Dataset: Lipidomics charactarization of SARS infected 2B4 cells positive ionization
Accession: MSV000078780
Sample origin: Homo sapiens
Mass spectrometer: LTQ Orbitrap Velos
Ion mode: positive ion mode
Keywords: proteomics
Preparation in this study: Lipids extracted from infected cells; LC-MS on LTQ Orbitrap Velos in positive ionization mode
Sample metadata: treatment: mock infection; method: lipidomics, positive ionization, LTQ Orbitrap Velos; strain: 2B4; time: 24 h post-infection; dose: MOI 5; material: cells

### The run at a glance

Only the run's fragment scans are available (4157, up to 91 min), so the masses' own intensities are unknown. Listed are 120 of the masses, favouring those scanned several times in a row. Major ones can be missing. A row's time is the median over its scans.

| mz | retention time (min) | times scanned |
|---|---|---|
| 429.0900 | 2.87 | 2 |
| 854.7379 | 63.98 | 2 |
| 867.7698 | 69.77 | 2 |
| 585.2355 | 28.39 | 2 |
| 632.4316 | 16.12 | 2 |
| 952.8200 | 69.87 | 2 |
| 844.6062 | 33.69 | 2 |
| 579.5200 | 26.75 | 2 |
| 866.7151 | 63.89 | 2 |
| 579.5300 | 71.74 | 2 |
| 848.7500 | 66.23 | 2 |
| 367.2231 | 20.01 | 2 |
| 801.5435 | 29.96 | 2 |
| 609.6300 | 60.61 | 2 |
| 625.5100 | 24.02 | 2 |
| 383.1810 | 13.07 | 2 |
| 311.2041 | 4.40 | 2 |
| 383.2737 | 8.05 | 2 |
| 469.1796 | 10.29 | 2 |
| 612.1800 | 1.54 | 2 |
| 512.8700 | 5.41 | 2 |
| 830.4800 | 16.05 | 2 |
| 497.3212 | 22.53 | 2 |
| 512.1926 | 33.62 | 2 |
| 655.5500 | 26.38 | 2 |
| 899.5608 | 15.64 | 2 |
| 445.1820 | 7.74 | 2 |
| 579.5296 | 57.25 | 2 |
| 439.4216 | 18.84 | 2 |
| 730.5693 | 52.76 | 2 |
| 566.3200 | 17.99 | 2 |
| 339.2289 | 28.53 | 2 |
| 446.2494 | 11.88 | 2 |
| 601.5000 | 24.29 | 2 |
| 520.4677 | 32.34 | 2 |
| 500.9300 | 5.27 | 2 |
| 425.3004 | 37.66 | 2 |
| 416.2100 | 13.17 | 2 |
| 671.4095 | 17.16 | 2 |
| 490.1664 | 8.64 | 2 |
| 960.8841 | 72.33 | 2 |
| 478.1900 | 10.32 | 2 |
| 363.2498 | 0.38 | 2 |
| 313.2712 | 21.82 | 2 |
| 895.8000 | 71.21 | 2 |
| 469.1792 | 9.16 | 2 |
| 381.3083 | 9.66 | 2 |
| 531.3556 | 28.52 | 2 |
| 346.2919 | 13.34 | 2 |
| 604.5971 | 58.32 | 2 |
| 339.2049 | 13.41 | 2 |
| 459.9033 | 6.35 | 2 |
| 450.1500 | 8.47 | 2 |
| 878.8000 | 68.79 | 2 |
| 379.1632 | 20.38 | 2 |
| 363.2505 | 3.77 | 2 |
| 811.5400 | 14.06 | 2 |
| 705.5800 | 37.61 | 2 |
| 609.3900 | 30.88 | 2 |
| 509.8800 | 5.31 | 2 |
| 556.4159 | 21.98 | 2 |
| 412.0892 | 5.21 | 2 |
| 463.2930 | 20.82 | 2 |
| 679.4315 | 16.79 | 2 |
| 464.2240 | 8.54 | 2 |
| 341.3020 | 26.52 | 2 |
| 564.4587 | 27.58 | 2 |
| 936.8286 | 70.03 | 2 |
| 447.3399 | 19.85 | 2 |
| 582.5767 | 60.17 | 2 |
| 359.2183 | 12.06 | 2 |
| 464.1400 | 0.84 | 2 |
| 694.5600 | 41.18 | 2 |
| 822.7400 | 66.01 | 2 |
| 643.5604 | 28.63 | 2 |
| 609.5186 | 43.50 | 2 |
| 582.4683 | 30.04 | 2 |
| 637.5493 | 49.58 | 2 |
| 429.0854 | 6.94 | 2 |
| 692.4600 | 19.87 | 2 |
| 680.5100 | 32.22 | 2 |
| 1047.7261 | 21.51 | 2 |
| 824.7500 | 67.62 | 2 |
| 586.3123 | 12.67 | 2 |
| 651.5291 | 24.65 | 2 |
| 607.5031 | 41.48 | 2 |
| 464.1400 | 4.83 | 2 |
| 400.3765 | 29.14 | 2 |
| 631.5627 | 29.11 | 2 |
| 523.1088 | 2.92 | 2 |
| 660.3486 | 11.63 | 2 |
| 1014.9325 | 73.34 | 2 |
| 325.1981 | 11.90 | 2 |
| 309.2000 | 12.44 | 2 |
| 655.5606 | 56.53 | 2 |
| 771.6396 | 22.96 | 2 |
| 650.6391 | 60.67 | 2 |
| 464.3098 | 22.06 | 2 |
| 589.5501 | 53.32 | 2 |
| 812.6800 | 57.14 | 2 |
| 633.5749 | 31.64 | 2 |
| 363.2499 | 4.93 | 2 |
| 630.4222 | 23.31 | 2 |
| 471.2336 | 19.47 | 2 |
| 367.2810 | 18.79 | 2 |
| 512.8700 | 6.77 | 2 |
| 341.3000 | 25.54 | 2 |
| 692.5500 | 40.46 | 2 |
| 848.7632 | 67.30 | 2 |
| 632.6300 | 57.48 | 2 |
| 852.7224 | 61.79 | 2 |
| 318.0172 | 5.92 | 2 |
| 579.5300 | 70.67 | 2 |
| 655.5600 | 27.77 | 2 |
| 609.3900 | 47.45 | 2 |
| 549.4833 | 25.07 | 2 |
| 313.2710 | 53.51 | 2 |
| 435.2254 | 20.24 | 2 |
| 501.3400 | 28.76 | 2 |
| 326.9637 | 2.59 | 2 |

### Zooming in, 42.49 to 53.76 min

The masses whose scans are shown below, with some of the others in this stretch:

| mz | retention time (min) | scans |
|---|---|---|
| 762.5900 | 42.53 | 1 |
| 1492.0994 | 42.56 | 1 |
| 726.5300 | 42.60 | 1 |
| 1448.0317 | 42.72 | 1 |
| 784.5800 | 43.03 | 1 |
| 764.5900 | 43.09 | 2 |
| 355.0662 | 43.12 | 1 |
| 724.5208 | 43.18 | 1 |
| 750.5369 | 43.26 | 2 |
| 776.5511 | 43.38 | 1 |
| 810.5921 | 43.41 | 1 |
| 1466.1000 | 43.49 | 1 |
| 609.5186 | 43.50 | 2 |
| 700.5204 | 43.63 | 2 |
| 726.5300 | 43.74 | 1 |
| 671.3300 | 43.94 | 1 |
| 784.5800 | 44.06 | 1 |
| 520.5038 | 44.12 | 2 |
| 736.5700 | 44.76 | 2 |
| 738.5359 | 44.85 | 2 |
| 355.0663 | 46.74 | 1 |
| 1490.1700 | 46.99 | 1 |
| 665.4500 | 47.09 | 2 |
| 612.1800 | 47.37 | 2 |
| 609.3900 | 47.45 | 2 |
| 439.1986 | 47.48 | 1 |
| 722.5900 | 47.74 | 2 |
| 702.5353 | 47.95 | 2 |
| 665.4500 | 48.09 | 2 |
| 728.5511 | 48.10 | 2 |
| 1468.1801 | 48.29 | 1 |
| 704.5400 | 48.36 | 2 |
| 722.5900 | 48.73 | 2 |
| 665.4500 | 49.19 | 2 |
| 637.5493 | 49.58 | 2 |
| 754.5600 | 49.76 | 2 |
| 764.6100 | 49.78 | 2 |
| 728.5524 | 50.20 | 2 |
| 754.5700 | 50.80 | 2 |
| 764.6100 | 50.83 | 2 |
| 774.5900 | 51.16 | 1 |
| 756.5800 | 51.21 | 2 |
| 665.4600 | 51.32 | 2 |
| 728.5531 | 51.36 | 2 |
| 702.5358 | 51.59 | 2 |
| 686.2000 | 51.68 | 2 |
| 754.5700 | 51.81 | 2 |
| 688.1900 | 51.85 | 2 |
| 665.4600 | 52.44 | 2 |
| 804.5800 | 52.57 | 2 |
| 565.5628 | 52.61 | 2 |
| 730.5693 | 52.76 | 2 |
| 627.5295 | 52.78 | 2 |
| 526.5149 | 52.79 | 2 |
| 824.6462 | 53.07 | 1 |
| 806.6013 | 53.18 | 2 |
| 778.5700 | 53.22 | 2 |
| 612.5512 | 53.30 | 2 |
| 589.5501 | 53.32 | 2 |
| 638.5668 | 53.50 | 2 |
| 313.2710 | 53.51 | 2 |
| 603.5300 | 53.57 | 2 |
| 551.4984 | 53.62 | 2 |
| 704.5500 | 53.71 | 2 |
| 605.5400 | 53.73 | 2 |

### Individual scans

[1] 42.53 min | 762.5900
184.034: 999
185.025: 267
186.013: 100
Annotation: Best ion formula, uncertain: C42H85NO8P+. A better scan would help confirm this.

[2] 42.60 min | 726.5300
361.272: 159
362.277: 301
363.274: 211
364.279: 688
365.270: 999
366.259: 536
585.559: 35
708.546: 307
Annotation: Best ion formula, uncertain: C41H75NO7P+. The selected precursor is its M+2 isotope peak.

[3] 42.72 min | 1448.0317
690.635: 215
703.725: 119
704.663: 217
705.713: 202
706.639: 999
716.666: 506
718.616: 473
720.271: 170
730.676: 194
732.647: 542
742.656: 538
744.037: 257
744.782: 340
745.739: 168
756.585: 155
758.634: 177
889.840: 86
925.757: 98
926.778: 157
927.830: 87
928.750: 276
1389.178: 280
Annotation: Best ion formula, uncertain: C82H149N2O14P2+. Another ion of the same compound would help confirm this. Much of the strong signal is not assigned to this ion.

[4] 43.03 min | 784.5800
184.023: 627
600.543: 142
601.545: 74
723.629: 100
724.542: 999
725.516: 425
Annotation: Fragments: 600.543 C36H75NO3P+, 184.023 C7H6NO5+. Best ion formula, uncertain: C44H83NO8P+.

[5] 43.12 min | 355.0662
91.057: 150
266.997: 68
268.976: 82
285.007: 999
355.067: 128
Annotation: Reads as siloxane background ion.

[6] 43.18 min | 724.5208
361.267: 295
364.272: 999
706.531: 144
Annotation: Best ion formula, uncertain: C41H75NO7P+. A better scan would help confirm this.

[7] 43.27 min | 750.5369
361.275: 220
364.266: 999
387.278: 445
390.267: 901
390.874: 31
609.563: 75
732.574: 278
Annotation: The ion is C43H77NO7P+.

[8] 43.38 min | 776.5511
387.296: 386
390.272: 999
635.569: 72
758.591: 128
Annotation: Best ion formula, uncertain: C45H79NO7P+. A better scan would help confirm this.

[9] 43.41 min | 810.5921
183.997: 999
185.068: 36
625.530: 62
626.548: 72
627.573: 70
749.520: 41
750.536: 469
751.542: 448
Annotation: Best ion formula, uncertain: C46H85NO8P+. A better scan would help confirm this.

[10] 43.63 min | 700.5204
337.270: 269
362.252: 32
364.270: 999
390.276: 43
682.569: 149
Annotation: The ion is C39H75NO7P+. Likely class: Glycerophospholipids. A better scan would help confirm this.

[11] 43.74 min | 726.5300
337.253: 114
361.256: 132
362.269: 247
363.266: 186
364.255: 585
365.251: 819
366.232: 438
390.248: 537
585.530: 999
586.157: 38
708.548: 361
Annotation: Best ion formula, uncertain: C41H75NO7P+. The selected precursor is its M+2 isotope peak.

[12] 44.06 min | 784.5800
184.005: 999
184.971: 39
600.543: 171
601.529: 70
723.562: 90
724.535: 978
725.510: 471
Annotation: Likely formula C44H82NO8P ([M+H]+, ion C44H83NO8P+). Likely class: Glycerophospholipids. A better scan would help confirm this.

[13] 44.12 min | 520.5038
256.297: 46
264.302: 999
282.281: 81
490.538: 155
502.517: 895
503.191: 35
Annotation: The ion is C34H66NO2+. A better scan would help confirm this. Much of the strong signal is not assigned to this ion.

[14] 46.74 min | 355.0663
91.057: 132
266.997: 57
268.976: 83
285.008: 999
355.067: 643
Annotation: Reads as siloxane background ion.

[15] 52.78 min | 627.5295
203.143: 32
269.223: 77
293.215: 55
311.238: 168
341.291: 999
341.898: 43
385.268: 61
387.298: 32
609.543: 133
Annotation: The ion is C41H71O4+. A better scan would help confirm this. Much of the strong signal is not assigned to this ion.

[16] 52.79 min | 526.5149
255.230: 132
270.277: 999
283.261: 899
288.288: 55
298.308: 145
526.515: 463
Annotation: The ion is C33H68NO3+.

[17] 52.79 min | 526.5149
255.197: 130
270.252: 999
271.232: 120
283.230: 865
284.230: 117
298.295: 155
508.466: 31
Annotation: The ion is C33H68NO3+. A better scan would help confirm this.

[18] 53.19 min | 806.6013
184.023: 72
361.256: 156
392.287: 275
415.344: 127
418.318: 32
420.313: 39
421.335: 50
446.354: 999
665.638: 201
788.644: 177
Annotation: Best ion formula, uncertain: C47H85NO7P+. A better scan would help confirm this.

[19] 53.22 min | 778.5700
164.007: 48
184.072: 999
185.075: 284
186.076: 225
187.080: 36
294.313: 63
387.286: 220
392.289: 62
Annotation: Best ion formula, uncertain: C45H81NO7P+. Likely class: Glycerophospholipids. A better scan would help confirm this.

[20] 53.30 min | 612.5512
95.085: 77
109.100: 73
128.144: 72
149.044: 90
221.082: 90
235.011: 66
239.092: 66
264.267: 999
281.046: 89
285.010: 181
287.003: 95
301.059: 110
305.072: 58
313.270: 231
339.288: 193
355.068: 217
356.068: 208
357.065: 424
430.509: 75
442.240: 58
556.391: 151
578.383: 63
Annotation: The ion is C37H74NO5+. A better scan would help confirm this.

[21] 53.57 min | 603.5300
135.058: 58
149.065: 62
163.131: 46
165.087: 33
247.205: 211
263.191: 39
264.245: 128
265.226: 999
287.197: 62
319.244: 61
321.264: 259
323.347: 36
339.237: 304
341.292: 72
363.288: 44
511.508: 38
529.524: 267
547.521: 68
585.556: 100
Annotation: Peaks explained: 287.197 C19H27O2+, 247.205 C17H27O+, 163.131 C8H19O3+. Best ion formula, uncertain: C39H71O4+.

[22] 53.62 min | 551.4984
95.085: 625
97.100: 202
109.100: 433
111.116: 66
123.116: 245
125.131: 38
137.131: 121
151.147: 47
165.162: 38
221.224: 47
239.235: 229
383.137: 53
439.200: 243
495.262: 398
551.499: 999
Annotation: Peaks explained: 109.100 C8H13+, 95.085 C7H11+. The ion is C35H67O4+. Likely class: Glycerolipids.

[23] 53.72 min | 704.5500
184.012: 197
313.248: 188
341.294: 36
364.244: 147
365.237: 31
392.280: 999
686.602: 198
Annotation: The ion is C39H79NO7P+. A better scan would help confirm this.

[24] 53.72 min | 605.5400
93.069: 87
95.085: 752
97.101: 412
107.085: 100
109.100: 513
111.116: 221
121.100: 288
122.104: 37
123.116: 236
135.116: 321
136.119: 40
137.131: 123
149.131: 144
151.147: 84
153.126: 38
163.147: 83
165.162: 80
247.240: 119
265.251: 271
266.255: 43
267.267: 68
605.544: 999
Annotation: Ranked ion formulas (unconfirmed): C34H73N2O6+, score 0.21. Low-mass fragments fit 135.116 C10H15+, 121.100 C9H13+, 109.100 C8H13+, 97.101 C7H13+, 95.085 C7H11+.

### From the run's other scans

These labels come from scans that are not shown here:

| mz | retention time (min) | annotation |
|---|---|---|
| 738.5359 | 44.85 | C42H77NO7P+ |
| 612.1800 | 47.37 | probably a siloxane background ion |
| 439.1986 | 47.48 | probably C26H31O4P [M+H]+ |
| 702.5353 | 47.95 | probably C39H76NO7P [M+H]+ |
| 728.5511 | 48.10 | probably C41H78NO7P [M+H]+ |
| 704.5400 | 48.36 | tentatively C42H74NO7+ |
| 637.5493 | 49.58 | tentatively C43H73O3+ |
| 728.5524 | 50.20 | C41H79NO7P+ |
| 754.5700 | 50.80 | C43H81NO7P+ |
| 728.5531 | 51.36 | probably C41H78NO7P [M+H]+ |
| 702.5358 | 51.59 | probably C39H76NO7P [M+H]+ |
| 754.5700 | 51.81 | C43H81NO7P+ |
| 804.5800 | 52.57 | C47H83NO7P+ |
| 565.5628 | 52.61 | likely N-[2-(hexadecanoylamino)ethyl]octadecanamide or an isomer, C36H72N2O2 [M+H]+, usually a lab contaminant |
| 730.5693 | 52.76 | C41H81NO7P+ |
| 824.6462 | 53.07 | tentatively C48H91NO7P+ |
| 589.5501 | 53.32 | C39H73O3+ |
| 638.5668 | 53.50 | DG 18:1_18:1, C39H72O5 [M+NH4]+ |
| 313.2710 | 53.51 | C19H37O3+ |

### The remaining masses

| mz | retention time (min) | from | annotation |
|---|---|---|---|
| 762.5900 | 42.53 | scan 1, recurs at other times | tentatively C42H85NO8P+ (perhaps background, or a peak's tail) |
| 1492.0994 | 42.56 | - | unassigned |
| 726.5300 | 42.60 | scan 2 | perhaps an isotope peak of C41H75NO7P+ |
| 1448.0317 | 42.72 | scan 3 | tentatively C82H149N2O14P2+ (the spectrum may be mixed) |
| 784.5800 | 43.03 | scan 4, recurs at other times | tentatively C44H83NO8P+ (perhaps background, or a peak's tail) |
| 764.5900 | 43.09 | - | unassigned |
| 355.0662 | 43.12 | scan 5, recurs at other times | probably a siloxane background ion (perhaps background, or a peak's tail) |
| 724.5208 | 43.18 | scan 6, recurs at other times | tentatively C41H75NO7P+ (perhaps background, or a peak's tail) |
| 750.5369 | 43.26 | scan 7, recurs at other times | probably C43H77NO7P+ (perhaps background, or a peak's tail) |
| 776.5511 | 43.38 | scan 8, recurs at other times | tentatively C45H79NO7P+ (perhaps background, or a peak's tail) |
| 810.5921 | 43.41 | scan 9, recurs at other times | tentatively C46H85NO8P+ (perhaps background, or a peak's tail) |
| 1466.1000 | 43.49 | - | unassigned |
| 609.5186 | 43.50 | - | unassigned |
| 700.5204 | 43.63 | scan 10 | probably C39H75NO7P+ |
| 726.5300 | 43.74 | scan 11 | perhaps an isotope peak of C41H75NO7P+ |
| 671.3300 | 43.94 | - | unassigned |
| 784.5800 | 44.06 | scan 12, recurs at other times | probably C44H82NO8P [M+H]+ (perhaps background, or a peak's tail) |
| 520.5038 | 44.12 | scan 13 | probably C34H66NO2+ (the spectrum may be mixed) |
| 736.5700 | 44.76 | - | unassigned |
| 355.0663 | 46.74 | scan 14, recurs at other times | probably a siloxane background ion (perhaps background, or a peak's tail) |
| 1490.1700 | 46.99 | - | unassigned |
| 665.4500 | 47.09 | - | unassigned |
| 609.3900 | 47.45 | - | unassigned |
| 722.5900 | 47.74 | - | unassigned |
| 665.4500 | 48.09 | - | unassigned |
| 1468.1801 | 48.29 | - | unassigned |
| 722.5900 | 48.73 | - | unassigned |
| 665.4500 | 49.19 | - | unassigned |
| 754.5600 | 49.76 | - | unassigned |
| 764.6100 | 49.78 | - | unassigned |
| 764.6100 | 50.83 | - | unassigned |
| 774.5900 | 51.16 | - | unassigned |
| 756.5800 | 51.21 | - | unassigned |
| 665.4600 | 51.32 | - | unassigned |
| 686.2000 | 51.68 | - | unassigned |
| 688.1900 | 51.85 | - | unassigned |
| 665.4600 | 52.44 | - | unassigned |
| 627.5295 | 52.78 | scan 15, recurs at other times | probably C41H71O4+ (the spectrum may be mixed) (perhaps background, or a peak's tail) |
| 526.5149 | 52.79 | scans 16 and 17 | C33H68NO3+ |
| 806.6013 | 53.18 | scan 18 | tentatively C47H85NO7P+ |
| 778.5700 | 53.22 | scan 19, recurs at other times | tentatively C45H81NO7P+ (perhaps background, or a peak's tail) |
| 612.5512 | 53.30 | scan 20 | probably C37H74NO5+ |
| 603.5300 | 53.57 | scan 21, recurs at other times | tentatively C39H71O4+ (perhaps background, or a peak's tail) |
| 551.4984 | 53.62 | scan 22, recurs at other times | C35H67O4+ (perhaps background, or a peak's tail) |
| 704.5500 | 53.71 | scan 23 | probably C39H79NO7P+ |
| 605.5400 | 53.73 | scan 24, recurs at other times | unassigned (perhaps background, or a peak's tail) |